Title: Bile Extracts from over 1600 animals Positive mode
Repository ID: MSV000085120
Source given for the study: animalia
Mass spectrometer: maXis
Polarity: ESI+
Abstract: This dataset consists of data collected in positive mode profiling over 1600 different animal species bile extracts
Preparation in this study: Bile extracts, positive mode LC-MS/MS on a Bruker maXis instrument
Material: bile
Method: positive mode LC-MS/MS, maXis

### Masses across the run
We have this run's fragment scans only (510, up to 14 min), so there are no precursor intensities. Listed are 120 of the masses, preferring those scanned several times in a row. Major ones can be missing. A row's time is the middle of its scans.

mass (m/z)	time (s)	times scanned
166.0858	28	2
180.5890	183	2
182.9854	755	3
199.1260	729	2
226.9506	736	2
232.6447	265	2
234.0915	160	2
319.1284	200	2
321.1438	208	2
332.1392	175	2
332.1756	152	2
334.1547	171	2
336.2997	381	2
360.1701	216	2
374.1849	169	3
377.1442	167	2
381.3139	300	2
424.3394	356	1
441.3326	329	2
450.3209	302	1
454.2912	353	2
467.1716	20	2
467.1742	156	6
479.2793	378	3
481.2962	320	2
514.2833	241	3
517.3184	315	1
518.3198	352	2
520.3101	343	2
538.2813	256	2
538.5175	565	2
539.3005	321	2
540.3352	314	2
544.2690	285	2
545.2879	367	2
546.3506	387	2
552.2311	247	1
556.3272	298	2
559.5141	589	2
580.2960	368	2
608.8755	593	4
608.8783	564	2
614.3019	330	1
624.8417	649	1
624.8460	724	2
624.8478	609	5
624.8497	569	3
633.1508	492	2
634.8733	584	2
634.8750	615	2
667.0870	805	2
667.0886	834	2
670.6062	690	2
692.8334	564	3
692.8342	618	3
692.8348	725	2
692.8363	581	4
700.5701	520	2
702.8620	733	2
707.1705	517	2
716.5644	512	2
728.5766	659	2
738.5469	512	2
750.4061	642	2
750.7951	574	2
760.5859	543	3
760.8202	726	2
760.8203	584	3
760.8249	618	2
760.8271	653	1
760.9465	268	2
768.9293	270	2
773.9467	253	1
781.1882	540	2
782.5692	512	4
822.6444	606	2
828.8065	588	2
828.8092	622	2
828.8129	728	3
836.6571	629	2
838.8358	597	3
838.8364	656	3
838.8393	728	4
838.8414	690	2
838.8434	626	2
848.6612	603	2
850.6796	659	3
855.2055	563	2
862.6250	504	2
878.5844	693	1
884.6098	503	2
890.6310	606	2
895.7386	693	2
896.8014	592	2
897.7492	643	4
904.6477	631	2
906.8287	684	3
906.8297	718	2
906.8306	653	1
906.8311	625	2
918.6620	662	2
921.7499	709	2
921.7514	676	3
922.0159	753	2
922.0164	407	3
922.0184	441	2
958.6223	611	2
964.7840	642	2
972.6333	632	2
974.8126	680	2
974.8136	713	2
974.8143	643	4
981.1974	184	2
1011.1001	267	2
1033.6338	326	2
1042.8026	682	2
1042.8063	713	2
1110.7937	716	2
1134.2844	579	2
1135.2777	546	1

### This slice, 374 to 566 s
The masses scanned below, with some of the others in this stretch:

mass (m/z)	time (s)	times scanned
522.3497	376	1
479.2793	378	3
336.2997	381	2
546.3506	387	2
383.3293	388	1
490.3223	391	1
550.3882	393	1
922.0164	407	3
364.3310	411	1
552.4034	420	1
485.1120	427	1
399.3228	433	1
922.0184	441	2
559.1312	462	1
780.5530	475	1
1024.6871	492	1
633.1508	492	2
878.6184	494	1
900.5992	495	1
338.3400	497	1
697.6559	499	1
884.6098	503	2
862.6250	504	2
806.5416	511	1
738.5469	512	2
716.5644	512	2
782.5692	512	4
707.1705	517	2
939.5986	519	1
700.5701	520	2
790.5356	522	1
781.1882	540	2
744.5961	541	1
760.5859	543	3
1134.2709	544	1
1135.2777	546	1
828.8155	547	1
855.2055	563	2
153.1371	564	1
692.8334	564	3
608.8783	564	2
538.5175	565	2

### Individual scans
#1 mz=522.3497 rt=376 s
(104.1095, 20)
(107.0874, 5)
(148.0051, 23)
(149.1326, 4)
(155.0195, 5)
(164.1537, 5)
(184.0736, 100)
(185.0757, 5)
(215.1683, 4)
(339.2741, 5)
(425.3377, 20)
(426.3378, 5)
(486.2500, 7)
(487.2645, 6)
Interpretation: Ion formula probably C26H53NO7P+. Class: Glycerophospholipids. This scan alone may not settle the call.
Peak formulas, by exact mass: m/z 149.1326 C11H17+ | m/z 425.3377 C22H50O5P+ loss of C4H3NO2

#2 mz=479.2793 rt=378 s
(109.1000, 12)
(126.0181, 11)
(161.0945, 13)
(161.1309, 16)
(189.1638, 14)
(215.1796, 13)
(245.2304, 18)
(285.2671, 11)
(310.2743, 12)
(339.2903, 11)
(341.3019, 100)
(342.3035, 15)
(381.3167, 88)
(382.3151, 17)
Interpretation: Small ions: 126.0181 C5H4NO3+, 109.1000 C8H13+. No confident formula. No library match.

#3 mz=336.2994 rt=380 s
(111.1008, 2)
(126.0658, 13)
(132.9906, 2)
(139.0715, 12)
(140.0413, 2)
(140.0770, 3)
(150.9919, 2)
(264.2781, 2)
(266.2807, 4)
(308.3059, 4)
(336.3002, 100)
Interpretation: Ion formula probably C20H38N3O+. This scan alone may not settle the call.

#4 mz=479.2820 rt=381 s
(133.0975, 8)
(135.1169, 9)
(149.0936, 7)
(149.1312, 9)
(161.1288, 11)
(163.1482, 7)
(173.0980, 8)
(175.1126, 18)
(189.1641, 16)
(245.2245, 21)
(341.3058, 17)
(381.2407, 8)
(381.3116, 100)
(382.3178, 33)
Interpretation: Small ions: 163.1482 C12H19+, 149.1312 C11H17+, 135.1169 C10H15+. No confident formula. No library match.

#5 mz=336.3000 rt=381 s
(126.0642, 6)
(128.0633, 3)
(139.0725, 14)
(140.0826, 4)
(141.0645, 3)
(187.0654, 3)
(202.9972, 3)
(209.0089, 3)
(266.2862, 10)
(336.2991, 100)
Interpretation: Ion formula probably C20H38N3O+. This scan alone may not settle the call.

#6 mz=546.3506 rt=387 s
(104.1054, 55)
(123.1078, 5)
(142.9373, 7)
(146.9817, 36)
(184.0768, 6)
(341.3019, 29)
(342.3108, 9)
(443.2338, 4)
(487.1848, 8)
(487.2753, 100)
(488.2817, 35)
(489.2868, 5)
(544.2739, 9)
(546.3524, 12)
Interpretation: Tentatively the lipid LPC 18:0 (C26H54NO7P, [M+Na]+).
Peak formulas, by exact mass: m/z 104.1054 C5H14NO+ | m/z 146.9817 C2H5NaO4P+ | m/z 341.3019 C21H41O3+ | m/z 487.2753 C23H45NaO7P+ loss of C3H9N | m/z 546.3524 precursor

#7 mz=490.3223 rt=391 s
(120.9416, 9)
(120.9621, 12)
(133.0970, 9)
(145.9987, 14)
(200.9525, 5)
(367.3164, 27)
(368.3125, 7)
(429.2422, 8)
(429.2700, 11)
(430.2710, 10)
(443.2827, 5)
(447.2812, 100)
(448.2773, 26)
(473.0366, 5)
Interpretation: Probably LPE O-18:0, C23H50NO6P, as [M+Na]+.
Peak formulas, by exact mass: m/z 145.9987 C4H5NO3P+ | m/z 367.3164 C21H44NaO3+ | m/z 429.2700 C21H43NaO5P+ loss of C2H7NO | m/z 447.2812 C21H45NaO6P+ loss of C2H5N | m/z 448.2773 C20H44NNaO6P+ loss of C3H6

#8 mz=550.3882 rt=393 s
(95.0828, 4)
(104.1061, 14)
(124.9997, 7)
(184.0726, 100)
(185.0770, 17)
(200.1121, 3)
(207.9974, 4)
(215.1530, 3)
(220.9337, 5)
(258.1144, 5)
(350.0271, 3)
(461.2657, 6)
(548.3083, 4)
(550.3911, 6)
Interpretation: Probably LPC 20:1, C28H56NO7P, as [M+H]+. This scan alone may not settle the call.
Peak formulas, by exact mass: m/z 104.1061 C5H14NO+ | m/z 124.9997 C2H6O4P+ | m/z 184.0726 C5H15NO4P+

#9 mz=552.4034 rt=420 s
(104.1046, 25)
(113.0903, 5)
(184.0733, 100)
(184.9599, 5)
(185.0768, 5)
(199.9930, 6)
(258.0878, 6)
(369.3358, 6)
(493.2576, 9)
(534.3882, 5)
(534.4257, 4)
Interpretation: Ion C28H59NO7P+, likely [M+H]+ of C28H58NO7P; structure open.
Peak formulas, by exact mass: m/z 184.0733 C5H15NO4P+ | m/z 199.9930 C3H7NO7P+ | m/z 258.0878 C11H17NO4P+ | m/z 369.3358 C23H45O3+ | m/z 534.3882 C28H57NO6P+ loss of H2O

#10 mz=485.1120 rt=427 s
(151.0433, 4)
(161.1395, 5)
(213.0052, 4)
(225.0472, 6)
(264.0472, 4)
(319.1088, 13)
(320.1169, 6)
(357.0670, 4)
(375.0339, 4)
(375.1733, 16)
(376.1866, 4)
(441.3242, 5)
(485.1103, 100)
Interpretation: Ion formula probably C23H21F3N2NaO3S+. This ion alone may not settle the call.
Peak formulas, by exact mass: m/z 375.0339 C16H11F3N2NaO2S+ | m/z 485.1103 precursor

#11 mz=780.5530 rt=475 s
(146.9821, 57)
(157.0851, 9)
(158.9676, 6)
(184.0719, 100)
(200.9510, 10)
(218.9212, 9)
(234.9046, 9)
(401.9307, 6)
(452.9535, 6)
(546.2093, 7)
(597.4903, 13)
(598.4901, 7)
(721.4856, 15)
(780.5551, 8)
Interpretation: Ion C44H79NO8P+, likely [M+H]+ of C44H78NO8P; structure open. Class: Glycerophospholipids. This scan alone may not settle the call.
Peak formulas, by exact mass: m/z 157.0851 C8H13O3+ | m/z 158.9676 CH4O7P+ | m/z 184.0719 C5H15NO4P+ | m/z 598.4901 C35H69NO4P+ | m/z 780.5551 precursor

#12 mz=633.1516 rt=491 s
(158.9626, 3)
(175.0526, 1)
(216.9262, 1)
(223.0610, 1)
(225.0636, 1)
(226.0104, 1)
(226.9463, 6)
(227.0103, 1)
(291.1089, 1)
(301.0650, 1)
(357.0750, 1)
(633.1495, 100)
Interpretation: Likely siloxane background ion. This scan alone may not settle the call.

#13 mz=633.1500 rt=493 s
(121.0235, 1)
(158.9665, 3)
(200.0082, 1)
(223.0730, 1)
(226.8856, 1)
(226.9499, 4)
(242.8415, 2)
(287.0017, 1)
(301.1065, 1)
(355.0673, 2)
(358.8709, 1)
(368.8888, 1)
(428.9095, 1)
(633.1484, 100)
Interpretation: Likely siloxane background ion. This scan alone may not settle the call.

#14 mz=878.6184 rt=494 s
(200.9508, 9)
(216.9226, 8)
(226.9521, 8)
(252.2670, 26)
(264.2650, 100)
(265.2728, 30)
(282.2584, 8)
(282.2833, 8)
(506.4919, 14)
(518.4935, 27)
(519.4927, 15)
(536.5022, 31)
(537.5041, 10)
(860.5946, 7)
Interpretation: Ion formula probably C46H88NO14+. This scan alone may not settle the call. Some main peaks are unassigned, so the spectrum may be mixed.

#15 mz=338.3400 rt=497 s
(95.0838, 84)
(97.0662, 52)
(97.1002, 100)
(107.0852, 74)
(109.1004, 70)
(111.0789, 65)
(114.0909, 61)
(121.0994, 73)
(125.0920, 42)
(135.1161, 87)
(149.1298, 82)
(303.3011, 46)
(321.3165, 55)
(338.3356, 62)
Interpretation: Mass differences fit H2O + NH3 to 303.3011. Small ions: 135.1161 C10H15+, 109.1004 C8H13+, 107.0852 C8H11+, 97.1002 C7H13+. No confident formula. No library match.

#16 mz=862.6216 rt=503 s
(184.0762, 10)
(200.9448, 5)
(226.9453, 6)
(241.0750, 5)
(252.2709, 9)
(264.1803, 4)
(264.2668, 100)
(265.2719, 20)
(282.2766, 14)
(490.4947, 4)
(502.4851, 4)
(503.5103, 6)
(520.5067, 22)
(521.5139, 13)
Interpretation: Tentatively the lipid Hex2Cer 34:1;O2 (C46H87NO13, [M+H]+).
Peak formulas, by exact mass: m/z 264.2668 C18H34N+ | m/z 282.2766 C18H36NO+ | m/z 490.4947 C33H64NO+ | m/z 520.5067 C34H66NO2+

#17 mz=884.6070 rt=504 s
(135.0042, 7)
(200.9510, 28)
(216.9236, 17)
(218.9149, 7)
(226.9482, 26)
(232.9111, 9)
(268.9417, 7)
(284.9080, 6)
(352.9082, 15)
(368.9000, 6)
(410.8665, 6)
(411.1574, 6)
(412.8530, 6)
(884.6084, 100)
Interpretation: Elutes with scan 16, and the two masses fit one molecule, C46H87NO13, as [M+H]+ there and [M+Na]+ here. The ion is then C46H87NNaO13+.

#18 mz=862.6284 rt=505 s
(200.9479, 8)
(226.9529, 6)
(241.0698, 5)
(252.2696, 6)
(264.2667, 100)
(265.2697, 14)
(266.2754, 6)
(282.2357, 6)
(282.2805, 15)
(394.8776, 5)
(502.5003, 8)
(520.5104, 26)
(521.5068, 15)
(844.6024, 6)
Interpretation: Probably Hex2Cer 34:1;O2, C46H87NO13, as [M+H]+. This scan alone may not settle the call.
Peak formulas, by exact mass: m/z 241.0698 C11H13O6+ | m/z 264.2667 C18H34N+

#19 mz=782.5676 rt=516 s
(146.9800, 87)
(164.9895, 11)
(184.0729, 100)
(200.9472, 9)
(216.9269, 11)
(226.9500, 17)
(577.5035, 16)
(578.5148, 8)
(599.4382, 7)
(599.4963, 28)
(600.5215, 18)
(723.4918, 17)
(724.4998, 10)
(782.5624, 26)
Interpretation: Probably PC 36:4, C44H80NO8P, as [M+H]+.
Peak formulas, by exact mass: m/z 184.0729 C5H15NO4P+ | m/z 599.4382 C34H64O6P+ | m/z 723.4918 C41H72O8P+ loss of C3H9N | m/z 724.4998 C41H73O8P+• | m/z 782.5624 precursor

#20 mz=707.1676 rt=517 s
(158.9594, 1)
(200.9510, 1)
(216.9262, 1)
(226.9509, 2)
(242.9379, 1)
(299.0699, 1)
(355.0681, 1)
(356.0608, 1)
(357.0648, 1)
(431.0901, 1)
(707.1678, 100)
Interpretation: Likely siloxane background ion. This scan alone may not settle the call.

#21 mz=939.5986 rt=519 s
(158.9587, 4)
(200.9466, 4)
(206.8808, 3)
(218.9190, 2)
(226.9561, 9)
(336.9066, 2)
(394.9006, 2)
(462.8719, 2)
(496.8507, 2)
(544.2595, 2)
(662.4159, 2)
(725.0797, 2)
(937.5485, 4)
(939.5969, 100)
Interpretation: Ion formula probably C56H84NaO10+. This ion alone may not settle the call.

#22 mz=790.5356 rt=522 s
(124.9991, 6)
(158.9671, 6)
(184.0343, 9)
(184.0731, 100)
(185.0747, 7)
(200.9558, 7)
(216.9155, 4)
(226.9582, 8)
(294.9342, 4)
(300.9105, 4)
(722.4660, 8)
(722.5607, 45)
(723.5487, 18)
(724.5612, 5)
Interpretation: Ion formula probably C45H77NO8P+. Class: Glycerophospholipids.
Peak formulas, by exact mass: m/z 124.9991 C2H6O4P+ | m/z 158.9671 CH4O7P+ | m/z 184.0731 C5H15NO4P+

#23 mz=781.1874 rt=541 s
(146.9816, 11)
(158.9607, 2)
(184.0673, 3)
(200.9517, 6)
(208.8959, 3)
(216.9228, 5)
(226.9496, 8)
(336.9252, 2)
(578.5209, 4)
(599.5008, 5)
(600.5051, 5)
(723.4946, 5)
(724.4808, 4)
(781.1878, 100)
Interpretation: Likely siloxane background ion. This scan alone may not settle the call.

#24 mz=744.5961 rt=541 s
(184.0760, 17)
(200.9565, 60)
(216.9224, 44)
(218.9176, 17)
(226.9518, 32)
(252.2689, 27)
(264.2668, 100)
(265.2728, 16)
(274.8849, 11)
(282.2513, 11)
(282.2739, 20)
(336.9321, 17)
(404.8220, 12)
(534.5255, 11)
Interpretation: Probably HexCer 36:1;O3, C42H81NO9, as [M+H]+. Some main peaks are unassigned, so the spectrum may be mixed.

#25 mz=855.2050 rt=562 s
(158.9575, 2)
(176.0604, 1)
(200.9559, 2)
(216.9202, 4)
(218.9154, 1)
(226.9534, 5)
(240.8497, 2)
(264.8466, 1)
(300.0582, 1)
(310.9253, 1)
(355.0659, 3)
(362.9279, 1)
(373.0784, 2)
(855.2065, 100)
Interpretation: Ion formula probably C42H40NaO18+. This scan alone may not settle the call.

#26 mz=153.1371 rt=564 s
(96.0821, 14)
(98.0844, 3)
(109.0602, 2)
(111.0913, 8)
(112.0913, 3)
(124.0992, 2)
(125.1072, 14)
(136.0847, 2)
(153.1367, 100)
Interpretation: Composition C9H17N2+; not identified further. Class: Azepanes.
Peak formulas, by exact mass: m/z 111.0913 C6H11N2+ loss of C3H6 | m/z 125.1072 C7H13N2+ loss of C2H4 | m/z 153.1367 precursor

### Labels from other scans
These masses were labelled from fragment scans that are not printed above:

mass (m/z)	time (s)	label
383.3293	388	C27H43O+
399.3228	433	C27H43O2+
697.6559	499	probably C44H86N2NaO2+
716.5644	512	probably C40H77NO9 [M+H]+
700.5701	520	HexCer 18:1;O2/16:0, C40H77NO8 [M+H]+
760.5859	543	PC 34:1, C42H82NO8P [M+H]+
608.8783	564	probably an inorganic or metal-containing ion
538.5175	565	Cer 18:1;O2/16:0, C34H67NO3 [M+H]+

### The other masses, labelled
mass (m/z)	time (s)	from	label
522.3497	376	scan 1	tentatively C26H53NO7P+
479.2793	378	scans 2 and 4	no label
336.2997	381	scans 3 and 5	tentatively C20H38N3O+
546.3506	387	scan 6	tentatively LPC 18:0, C26H54NO7P [M+Na]+
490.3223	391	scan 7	likely LPE O-18:0, C23H50NO6P [M+Na]+
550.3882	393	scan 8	likely LPC 20:1, C28H56NO7P [M+H]+
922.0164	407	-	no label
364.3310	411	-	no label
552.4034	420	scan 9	probably C28H58NO7P [M+H]+
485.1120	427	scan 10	tentatively C23H21F3N2NaO3S+
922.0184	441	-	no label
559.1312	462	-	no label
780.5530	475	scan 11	probably C44H78NO8P [M+H]+
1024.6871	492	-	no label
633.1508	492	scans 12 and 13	probably a siloxane background ion
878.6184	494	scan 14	tentatively C46H88NO14+ (the spectrum may be mixed)
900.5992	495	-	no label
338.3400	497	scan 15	no label
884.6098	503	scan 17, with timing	probably [M+Na]+ of the molecule that gives 862.6250 (likely Hex2Cer 34:1;O2)
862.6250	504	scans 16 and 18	likely Hex2Cer 34:1;O2, C46H87NO13 [M+H]+
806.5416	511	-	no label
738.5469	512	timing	probably [M+Na]+ of the molecule that gives 716.5644 (C40H77NO9)
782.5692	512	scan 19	likely PC 36:4, C44H80NO8P [M+H]+
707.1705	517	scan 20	probably a siloxane background ion
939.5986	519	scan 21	tentatively C56H84NaO10+
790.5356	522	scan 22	tentatively C45H77NO8P+
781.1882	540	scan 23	probably a siloxane background ion
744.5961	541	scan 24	likely HexCer 36:1;O3, C42H81NO9 [M+H]+ (the spectrum may be mixed)
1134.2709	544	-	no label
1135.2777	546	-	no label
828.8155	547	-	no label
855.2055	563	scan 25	tentatively C42H40NaO18+
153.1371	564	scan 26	C9H17N2+
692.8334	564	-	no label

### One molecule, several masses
- At 504 s, 2 masses probably come from one molecule, likely Hex2Cer 34:1;O2 (C46H87NO13): 862.6250 [M+H]+ and 884.6098 [M+Na]+.
- At 512 s, 2 masses probably come from one molecule, C40H77NO9: 716.5644 [M+H]+ and 738.5469 [M+Na]+.